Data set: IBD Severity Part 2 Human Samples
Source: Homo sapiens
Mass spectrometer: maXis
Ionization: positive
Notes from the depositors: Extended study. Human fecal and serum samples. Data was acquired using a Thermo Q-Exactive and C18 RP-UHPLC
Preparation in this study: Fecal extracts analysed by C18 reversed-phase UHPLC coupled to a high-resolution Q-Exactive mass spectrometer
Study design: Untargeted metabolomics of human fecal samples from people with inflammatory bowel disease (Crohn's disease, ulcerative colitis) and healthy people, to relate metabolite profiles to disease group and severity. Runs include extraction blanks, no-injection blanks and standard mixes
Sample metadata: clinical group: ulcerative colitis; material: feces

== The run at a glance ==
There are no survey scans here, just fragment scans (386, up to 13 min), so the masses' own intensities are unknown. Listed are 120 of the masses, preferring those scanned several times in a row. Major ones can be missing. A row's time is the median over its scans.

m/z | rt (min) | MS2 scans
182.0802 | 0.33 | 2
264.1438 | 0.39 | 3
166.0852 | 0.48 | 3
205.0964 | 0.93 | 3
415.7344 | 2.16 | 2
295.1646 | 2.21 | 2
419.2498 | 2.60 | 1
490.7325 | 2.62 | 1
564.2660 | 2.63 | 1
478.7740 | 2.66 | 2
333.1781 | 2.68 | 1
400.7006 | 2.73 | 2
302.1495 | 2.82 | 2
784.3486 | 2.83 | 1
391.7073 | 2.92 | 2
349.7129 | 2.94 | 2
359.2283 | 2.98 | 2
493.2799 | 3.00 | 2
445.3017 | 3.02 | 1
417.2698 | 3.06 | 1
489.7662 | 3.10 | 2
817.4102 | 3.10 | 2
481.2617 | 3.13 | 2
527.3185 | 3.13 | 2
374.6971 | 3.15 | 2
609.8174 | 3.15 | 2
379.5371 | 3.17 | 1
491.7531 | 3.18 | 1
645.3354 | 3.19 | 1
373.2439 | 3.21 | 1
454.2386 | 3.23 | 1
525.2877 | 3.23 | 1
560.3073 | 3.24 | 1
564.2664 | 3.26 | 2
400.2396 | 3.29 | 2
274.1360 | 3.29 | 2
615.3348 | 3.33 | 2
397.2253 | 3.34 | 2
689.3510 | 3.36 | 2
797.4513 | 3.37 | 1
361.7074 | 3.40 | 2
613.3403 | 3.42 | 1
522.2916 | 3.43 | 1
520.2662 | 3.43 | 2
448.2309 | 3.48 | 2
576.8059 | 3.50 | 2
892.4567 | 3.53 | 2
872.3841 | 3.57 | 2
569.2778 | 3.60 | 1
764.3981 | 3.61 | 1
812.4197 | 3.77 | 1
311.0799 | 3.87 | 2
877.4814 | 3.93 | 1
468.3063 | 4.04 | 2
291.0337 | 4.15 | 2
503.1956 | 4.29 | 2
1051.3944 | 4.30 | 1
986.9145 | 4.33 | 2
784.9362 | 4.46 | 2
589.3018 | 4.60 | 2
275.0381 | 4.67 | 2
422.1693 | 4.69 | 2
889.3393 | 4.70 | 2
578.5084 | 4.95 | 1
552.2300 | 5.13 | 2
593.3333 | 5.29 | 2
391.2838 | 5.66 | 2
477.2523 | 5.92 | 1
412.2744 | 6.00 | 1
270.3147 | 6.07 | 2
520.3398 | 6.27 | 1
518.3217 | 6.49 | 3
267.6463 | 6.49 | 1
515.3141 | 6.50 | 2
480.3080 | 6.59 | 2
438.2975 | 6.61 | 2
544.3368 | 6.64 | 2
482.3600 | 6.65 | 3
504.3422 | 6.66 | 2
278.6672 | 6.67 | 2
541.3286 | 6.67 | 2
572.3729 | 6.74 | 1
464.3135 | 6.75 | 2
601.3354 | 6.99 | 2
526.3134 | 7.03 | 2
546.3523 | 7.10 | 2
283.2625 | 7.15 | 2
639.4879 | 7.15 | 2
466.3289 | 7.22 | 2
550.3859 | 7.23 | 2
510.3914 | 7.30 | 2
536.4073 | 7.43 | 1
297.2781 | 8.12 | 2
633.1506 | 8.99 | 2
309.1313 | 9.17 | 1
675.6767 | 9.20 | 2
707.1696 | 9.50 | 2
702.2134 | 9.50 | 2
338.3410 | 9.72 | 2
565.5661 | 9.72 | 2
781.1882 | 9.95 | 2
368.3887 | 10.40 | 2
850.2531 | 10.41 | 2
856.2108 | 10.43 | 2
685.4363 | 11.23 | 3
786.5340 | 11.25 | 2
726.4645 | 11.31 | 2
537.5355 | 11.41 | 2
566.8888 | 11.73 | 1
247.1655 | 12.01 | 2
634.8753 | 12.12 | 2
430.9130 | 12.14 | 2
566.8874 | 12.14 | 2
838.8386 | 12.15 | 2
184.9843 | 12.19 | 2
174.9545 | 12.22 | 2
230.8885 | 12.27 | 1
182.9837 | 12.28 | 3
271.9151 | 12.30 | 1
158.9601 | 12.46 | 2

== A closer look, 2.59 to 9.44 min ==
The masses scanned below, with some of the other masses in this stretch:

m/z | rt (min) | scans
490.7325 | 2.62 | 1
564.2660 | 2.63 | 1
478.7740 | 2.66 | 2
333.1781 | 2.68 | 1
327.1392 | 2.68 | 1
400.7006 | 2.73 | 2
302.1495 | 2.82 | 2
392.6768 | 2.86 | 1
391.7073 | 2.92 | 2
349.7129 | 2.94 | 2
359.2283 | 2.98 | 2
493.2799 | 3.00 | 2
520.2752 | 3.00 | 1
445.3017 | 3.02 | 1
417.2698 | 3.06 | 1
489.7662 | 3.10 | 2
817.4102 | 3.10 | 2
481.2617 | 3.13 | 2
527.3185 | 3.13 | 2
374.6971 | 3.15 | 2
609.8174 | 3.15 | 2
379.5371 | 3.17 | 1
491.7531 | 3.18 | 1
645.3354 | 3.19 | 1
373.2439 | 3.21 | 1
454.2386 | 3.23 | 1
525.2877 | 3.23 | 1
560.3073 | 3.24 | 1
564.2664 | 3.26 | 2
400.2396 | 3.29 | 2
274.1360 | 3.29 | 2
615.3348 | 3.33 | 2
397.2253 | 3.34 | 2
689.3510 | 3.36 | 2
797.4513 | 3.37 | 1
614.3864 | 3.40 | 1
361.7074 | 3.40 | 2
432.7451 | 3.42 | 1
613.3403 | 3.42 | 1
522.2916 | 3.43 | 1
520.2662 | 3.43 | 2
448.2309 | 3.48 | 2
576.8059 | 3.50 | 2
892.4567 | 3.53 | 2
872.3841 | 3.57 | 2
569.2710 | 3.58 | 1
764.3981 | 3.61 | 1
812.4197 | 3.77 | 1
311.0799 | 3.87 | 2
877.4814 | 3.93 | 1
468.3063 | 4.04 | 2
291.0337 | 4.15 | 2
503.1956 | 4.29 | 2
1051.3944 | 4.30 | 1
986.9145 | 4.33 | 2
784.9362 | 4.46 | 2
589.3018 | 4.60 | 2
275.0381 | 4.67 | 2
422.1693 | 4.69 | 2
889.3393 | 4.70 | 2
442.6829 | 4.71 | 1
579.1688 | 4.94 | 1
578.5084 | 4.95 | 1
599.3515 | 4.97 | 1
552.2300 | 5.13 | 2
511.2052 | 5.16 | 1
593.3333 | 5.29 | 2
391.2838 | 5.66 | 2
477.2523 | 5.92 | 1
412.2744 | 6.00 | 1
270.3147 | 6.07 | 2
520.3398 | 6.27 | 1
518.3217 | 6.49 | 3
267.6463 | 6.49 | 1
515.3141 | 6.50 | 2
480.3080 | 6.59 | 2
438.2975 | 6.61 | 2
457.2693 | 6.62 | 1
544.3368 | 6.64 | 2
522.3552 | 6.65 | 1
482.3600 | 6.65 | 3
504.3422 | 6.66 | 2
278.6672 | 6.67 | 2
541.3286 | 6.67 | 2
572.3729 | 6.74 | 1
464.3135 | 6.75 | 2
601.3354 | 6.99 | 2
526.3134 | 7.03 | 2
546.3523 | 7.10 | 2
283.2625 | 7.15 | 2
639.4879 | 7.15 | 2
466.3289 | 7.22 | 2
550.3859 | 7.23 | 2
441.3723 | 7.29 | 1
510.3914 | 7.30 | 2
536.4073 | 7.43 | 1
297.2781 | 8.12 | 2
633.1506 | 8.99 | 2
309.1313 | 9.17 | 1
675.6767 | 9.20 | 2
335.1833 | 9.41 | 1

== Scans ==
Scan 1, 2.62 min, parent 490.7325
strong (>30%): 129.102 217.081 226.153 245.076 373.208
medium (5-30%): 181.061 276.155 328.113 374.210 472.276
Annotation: Fragments with one fitting formula: 129.102 C6H13N2O+. Formula: undetermined. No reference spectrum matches.

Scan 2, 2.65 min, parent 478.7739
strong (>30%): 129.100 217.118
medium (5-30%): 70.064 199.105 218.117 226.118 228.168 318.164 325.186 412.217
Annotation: Fragments with one fitting formula: 70.064 C4H8N+. Often a marker: 70.064 (proline immonium); isomers are possible. Formula: undetermined. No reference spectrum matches.

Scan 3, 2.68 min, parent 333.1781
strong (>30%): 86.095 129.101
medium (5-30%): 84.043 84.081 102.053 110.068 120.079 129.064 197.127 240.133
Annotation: Fragments with one fitting formula: 129.064 C5H9N2O2+, 120.079 C8H10N+, 84.081 C5H10N+, 84.043 C4H6NO+. Often a marker: 120.079 (phenylalanine immonium), 84.081 (lysine or pipecolate immonium), 84.043 (glutamate or glutamine fragment); isomers are possible. Formula: undetermined. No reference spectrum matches.

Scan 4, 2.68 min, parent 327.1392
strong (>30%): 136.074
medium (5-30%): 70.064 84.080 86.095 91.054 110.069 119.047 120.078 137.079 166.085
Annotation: Fragments with one fitting formula: 91.054 C7H7+, 86.095 C5H12N+, 84.080 C5H10N+, 70.064 C4H8N+. Tentative formulas, best first: C11H23N2O9+ 0.27. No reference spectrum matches.

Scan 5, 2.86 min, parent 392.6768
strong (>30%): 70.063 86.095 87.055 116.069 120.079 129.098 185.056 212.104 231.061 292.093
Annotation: Fragments with one fitting formula: 116.069 C5H10NO2+, 87.055 C3H7N2O+. Formula: undetermined. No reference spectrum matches.

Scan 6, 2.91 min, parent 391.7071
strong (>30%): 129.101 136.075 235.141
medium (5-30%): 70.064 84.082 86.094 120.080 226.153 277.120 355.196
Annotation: Fragments with one fitting formula: 120.080 C8H10N+, 70.064 C4H8N+. Formula: undetermined. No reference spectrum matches.

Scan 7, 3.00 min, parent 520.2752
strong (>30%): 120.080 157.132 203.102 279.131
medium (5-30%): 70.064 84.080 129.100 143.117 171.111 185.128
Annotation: Best ion formula, uncertain: C25H38N5O7+.
Peak assignments: 279.131 = C14H19N2O4+ | 185.128 = C9H17N2O2+ | 171.111 = C8H15N2O2+ | 157.132 = C8H17N2O+ | 143.117 = C7H15N2O+ | 120.080 = C8H10N+ | 84.080 = C5H10N+ | 70.064 = C4H8N+

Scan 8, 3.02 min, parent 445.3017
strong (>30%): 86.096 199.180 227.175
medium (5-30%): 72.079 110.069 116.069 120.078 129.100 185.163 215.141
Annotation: C21H41N4O6+; most likely C21H40N4O6 as [M+H]+. No structure assigned. This scan alone may not settle the call.
Peak assignments: 227.175 = C12H23N2O2+ | 215.141 = C15H19O+ | 199.180 = C11H23N2O+ | 185.163 = C10H21N2O+ | 129.100 = C6H13N2O+ | 116.069 = C5H10NO2+ | 86.096 = C5H12N+ | 72.079 = C4H10N+

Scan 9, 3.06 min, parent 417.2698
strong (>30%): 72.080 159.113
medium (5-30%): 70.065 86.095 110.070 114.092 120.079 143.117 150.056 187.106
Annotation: C19H37N4O6+; most likely C19H36N4O6 as [M+H]+. No structure assigned.
Peak assignments: 187.106 = C8H15N2O3+ | 143.117 = C7H15N2O+ | 120.079 = C8H10N+ | 110.070 = C5H8N3+ | 86.095 = C5H12N+ | 72.080 = C4H10N+ | 70.065 = C4H8N+

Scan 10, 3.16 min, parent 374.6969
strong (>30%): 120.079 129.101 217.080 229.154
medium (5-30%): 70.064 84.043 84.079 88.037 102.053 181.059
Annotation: Fragments with one fitting formula: 120.079 C8H10N+, 102.053 C4H8NO2+, 84.079 C5H10N+, 84.043 C4H6NO+, 70.064 C4H8N+. Often a marker: 120.079 (phenylalanine immonium), 84.079 (lysine or pipecolate immonium), 84.043 (glutamate or glutamine fragment); isomers are possible. Formula: undetermined. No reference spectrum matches.

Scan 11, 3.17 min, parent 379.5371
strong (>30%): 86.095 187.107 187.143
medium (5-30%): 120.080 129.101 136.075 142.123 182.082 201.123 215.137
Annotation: Fragments with one fitting formula: 136.075 C8H10NO+, 120.080 C8H10N+, 86.095 C5H12N+. Often a marker: 120.080 (phenylalanine immonium), 86.095 (leucine or isoleucine immonium); isomers are possible. Formula: undetermined. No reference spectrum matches.

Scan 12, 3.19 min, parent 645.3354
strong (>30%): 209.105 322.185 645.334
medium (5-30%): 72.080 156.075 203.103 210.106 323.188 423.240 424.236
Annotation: Fragments with one fitting formula: 156.075 C6H10N3O2+, 72.080 C4H10N+. Formula: undetermined. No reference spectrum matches.

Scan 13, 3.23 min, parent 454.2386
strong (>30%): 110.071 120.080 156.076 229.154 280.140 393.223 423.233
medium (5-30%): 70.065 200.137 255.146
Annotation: Fragments with one fitting formula: 120.080 C8H10N+, 70.065 C4H8N+. Often a marker: 120.080 (phenylalanine immonium), 70.065 (proline immonium); isomers are possible. Formula: undetermined. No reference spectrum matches.

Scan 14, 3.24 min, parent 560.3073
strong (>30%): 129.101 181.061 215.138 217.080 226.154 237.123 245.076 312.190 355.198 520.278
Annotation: C28H42N5O7+; most likely C28H41N5O7 as [M+H]+. No structure assigned. This scan alone may not settle the call.
Ranked candidates for C28H41N5O7 [M+H]+: CC(C)C(NC(=O)C1CCCN1C(=O)C1CCCN1C(=O)C(NC(=O)C(N)Cc1ccccc1)C(C)O)C(=O)O (in silico), p=19% | none of these, p=81%
Peak assignments: 355.198 = C21H27N2O3+ | 312.190 = C15H26N3O4+ | 245.076 = C9H13N2O6+ | 237.123 = C15H15N3+• | 226.154 = C11H20N3O2+ | 217.080 = C8H13N2O5+ | 215.138 = C10H19N2O3+ | 129.101 = C6H13N2O+

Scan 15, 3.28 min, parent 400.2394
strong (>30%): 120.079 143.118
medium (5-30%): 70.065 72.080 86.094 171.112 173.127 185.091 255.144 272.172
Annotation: Fragments with one fitting formula: 143.118 C7H15N2O+, 120.079 C8H10N+, 72.080 C4H10N+, 70.065 C4H8N+. Often a marker: 120.079 (phenylalanine immonium), 70.065 (proline immonium); isomers are possible. Formula: undetermined. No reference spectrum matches.

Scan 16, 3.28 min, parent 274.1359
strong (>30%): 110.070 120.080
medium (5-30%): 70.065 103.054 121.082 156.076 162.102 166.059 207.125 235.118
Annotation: Fragments with one fitting formula: 120.080 C8H10N+, 103.054 C8H7+, 70.065 C4H8N+. Often a marker: 120.080 (phenylalanine immonium); isomers are possible. Formula: undetermined. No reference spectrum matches.

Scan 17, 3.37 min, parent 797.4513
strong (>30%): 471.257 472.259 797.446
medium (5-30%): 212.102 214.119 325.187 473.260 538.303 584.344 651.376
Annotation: Best ion formula, uncertain: C35H61N10O11+.
Peak assignments: 797.446 = C35H61N10O11+ precursor | 212.102 = C9H14N3O3+

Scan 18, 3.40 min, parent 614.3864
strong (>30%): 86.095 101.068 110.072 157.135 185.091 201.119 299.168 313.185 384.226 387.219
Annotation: Best ion formula, uncertain: C28H52N7O8+.
Peak assignments: 185.091 = C8H13N2O3+ | 86.095 = C5H12N+

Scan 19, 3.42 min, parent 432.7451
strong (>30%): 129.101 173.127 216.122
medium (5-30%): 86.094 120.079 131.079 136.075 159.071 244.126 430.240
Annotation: Fragments with one fitting formula: 136.075 C8H10NO+. Formula: undetermined. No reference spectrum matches.

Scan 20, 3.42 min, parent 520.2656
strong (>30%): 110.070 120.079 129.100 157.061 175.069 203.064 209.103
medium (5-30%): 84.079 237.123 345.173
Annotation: Fragments with one fitting formula: 110.070 C5H8N3+. Often a marker: 110.070 (histidine immonium); isomers are possible. Formula: undetermined. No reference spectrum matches.

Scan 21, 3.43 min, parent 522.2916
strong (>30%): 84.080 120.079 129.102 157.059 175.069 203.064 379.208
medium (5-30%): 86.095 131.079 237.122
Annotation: Fragments with one fitting formula: 157.059 C6H9N2O3+, 129.102 C6H13N2O+, 120.079 C8H10N+, 86.095 C5H12N+, 84.080 C5H10N+. Often a marker: 120.079 (phenylalanine immonium), 86.095 (leucine or isoleucine immonium), 84.080 (lysine or pipecolate immonium); isomers are possible. Formula: undetermined. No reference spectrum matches.

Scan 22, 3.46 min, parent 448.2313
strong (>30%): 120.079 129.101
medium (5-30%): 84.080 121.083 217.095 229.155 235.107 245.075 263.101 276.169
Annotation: Fragments with one fitting formula: 129.101 C6H13N2O+, 120.079 C8H10N+, 84.080 C5H10N+. Often a marker: 120.079 (phenylalanine immonium); isomers are possible. Formula: undetermined. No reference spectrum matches.

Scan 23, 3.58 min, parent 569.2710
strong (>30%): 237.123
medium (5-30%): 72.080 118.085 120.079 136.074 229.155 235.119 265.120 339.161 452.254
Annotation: Fragments with one fitting formula: 118.085 C5H12NO2+, 72.080 C4H10N+. Formula: undetermined. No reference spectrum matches.

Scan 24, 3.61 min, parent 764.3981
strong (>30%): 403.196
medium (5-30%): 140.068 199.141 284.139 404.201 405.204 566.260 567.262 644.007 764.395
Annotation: Formula: undetermined. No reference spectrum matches.

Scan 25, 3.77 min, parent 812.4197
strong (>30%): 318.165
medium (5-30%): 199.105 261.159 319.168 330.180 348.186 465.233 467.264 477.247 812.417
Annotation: Best ion formula, uncertain: C40H58N7O11+.
Ranked candidates for C40H57N7O11 [M+H]+: CC(C)CC(NC(=O)C(N)Cc1ccccc1)C(=O)NC(CO)C(=O)NC(Cc1ccccc1)C(=O)N1CCCC1C(=O)NC(C(=O)NC(C(=O)O)C(C)O)C(C)O (in silico), p=13% | none of these, p=87%
Peak assignments: 812.417 = C40H58N7O11+ precursor | 348.186 = C13H26N5O6+ | 330.180 = C18H24N3O3+ | 261.159 = C15H21N2O2+

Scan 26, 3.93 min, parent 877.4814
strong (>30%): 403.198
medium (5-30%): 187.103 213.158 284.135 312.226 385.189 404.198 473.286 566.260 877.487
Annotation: Tentatively Spinorphin, CC(C)CC(N)C(=O)NC(C(=O)NC(C(=O)NC(Cc1ccc(O)cc1)C(=O)N1CCCC1C(=O)NC(Cc1c[nH]c2ccccc12)C(=O)NC(C(=O)O)C(C)O)C(C)C)C(C)C or a related isomer (C45H64N8O10, [M+H]+).
Peak assignments: 312.226 = C16H30N3O3+ | 213.158 = C11H21N2O2+

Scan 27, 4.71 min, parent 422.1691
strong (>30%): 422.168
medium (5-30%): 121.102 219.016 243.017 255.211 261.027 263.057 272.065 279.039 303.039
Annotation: Formula: undetermined. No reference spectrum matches.

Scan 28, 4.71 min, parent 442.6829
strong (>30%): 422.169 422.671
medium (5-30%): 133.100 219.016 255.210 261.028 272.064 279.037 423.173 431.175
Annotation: Fragments with one fitting formula: 133.100 C10H13+. Formula: undetermined. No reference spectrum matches.

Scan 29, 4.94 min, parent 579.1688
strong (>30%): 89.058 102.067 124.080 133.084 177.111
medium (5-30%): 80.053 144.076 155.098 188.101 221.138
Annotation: Formula: undetermined. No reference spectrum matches.

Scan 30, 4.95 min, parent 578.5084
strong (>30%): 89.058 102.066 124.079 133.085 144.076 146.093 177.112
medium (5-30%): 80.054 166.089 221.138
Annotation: Fragments with one fitting formula: 133.085 C6H13O3+, 89.058 C4H9O2+. Often a marker: 133.085 (polyethylene glycol unit), 89.058 (polyethylene glycol unit); isomers are possible. Formula: undetermined. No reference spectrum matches.

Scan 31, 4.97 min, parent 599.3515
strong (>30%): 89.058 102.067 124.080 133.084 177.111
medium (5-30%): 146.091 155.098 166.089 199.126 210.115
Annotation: Fragments with one fitting formula: 89.058 C4H9O2+. Often a marker: 89.058 (polyethylene glycol unit); isomers are possible. Formula: undetermined. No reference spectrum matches.

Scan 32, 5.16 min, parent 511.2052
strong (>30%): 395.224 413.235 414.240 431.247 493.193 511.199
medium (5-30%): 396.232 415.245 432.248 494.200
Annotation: Neutral losses: H2O to 493.193, SO3 to 431.247. Formula: undetermined. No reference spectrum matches.

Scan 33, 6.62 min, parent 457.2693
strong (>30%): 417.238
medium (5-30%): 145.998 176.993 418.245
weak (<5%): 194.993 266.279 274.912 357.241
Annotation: Tentative formulas, best first: C24H42O6P+ 0.16. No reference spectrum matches.

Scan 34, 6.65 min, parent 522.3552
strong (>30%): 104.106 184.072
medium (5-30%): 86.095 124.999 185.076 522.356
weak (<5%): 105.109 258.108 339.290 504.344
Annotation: lysophosphatidylcholine; LPC 18:1; C26H52NO7P; [M+H]+. The chain is known only by its carbons and double bonds.
Peak assignments: 522.356 = C26H53NO7P+ precursor | 184.072 = C5H15NO4P+ | 124.999 = C2H6O4P+ | 104.106 = C5H14NO+ | 86.095 = C5H12N+

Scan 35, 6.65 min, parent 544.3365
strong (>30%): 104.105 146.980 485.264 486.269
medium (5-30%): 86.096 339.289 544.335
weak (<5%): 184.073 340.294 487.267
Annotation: Appears at about the same time as scan 34, and the two masses fit one molecule, C26H52NO7P, as [M+H]+ there and [M+Na]+ here. The ion is then C26H52NNaO7P+.

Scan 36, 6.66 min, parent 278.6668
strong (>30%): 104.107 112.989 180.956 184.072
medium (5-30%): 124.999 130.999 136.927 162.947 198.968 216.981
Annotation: Formula: undetermined. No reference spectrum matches.

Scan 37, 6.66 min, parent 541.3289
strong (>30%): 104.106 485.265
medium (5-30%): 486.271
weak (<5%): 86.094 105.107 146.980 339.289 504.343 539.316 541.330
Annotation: Neutral losses: C4H8 to 485.265. Fragments with one fitting formula: 104.106 C5H14NO+. Often a marker: 104.106 (choline); isomers are possible. Formula: undetermined. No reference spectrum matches.

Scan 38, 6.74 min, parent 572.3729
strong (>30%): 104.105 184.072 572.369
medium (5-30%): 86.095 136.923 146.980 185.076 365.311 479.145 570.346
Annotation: Tentatively the lipid LPC 22:4 (C30H54NO7P, [M+H]+).
Peak assignments: 572.369 = C30H55NO7P+ precursor | 184.072 = C5H15NO4P+ | 104.105 = C5H14NO+ | 86.095 = C5H12N+

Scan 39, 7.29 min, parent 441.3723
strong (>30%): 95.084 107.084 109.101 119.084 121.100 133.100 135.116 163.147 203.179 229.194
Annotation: The ion is C30H49O2+.
Peak assignments: 229.194 = C17H25+ | 203.179 = C15H23+ | 163.147 = C12H19+ | 135.116 = C10H15+ | 133.100 = C10H13+ | 121.100 = C9H13+ | 119.084 = C9H11+ | 109.101 = C8H13+ | 107.084 = C8H11+

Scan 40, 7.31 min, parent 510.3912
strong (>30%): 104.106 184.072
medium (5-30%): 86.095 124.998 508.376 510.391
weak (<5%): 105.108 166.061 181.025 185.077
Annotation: Likely the lipid LPC O-18:0 (C26H56NO6P, [M+H]+).
Peak assignments: 510.391 = C26H57NO6P+ precursor | 184.072 = C5H15NO4P+ | 181.025 = C5H10O5P+ | 104.106 = C5H14NO+ | 86.095 = C5H12N+

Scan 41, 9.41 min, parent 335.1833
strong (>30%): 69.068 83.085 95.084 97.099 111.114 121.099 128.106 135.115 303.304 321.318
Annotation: Best ion formula, uncertain: C14H27N2O7+. The call may need more than this one scan.
Peak assignments: 135.115 = C10H15+ | 128.106 = C7H14NO+ | 121.099 = C9H13+ | 97.099 = C7H13+ | 83.085 = C6H11+ | 69.068 = C5H9+

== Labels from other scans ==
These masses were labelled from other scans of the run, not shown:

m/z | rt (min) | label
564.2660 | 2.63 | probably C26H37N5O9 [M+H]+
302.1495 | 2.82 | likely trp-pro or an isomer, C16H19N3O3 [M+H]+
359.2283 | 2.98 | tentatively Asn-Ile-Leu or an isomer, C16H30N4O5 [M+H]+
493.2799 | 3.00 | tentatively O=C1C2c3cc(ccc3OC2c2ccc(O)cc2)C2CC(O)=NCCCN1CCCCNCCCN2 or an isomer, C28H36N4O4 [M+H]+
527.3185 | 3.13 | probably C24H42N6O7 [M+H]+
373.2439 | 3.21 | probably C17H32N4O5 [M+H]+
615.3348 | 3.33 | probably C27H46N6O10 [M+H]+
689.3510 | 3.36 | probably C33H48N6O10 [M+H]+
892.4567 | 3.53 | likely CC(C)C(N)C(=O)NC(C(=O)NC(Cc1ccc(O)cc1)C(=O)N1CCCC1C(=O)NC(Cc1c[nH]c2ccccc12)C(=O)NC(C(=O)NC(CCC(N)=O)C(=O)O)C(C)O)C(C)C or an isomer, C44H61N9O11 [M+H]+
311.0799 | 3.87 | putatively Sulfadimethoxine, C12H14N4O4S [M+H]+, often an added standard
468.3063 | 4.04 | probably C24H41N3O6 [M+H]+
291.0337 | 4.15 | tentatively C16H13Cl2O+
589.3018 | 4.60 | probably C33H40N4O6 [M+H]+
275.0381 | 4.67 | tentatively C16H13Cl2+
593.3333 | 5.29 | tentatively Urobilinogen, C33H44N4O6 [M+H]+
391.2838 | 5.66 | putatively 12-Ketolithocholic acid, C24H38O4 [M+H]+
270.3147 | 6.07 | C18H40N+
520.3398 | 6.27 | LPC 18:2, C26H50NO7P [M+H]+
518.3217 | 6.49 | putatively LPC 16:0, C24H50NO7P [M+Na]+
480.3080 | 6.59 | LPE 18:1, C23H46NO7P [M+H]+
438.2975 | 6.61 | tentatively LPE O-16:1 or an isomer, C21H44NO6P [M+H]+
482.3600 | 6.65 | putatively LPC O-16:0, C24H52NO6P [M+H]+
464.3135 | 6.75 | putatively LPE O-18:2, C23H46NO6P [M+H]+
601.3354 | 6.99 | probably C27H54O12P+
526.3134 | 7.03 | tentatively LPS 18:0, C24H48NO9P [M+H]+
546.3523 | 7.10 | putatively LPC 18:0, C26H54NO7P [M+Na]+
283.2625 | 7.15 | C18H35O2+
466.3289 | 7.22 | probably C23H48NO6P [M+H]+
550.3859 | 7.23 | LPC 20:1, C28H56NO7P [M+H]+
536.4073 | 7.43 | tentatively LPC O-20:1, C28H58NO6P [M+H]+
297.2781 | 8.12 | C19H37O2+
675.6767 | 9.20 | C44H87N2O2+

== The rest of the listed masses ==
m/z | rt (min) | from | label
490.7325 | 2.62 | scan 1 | unknown
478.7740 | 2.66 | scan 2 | unknown
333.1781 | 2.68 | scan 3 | unknown
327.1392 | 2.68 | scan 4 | unknown
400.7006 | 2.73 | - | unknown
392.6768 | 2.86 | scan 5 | unknown
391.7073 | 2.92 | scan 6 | unknown
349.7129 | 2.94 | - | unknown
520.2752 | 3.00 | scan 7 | tentatively C25H38N5O7+
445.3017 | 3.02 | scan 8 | probably C21H40N4O6 [M+H]+
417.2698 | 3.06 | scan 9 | probably C19H36N4O6 [M+H]+
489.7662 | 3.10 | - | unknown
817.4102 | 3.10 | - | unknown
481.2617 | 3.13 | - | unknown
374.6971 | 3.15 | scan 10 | unknown
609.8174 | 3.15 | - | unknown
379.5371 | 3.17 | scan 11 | unknown
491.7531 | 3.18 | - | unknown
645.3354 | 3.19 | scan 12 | unknown
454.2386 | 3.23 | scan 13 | unknown
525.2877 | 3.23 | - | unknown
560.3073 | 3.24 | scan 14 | probably C28H41N5O7 [M+H]+
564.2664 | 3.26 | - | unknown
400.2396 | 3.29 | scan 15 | unknown
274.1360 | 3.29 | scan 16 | unknown
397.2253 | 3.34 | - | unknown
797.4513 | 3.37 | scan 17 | tentatively C35H61N10O11+
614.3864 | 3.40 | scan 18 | tentatively C28H52N7O8+
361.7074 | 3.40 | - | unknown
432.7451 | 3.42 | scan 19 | unknown
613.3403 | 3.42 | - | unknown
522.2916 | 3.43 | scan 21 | unknown
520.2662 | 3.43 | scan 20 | unknown
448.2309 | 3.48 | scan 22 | unknown
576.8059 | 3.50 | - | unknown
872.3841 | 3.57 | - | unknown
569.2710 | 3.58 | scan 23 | unknown
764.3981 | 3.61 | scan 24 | unknown
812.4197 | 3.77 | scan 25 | tentatively C40H58N7O11+
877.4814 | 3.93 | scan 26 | tentatively Spinorphin or an isomer, C45H64N8O10 [M+H]+
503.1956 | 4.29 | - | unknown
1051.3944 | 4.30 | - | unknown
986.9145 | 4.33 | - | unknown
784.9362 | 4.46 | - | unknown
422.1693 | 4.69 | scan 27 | unknown
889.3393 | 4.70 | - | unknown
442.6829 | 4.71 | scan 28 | unknown
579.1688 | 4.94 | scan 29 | unknown
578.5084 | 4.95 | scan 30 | unknown
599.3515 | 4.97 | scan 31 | unknown
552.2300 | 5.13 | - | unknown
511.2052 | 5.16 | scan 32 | unknown
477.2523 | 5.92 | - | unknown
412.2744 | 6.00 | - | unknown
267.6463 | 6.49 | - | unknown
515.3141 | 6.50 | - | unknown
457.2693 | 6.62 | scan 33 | unknown
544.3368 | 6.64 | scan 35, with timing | probably [M+Na]+ of the molecule that gives 522.3552 (LPC 18:1)
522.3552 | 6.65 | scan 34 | LPC 18:1, C26H52NO7P [M+H]+
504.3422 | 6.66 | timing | probably [M+Na]+ of the molecule that gives 482.3600 (putatively LPC O-16:0)
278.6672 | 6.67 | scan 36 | unknown
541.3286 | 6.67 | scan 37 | unknown
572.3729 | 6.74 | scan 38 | tentatively LPC 22:4, C30H54NO7P [M+H]+
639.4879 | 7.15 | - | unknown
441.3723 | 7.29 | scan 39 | C30H49O2+
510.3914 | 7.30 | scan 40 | likely LPC O-18:0, C26H56NO6P [M+H]+
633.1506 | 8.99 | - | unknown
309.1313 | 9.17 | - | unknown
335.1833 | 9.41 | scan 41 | tentatively C14H27N2O7+

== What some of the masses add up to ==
- At 6.65 min, 2 masses probably come from one molecule, LPC 18:1 (C26H52NO7P): 522.3552 [M+H]+ and 544.3368 [M+Na]+.
- At 6.65 min, 2 masses probably come from one molecule, putatively LPC O-16:0 (C24H52NO6P): 482.3600 [M+H]+ and 504.3422 [M+Na]+.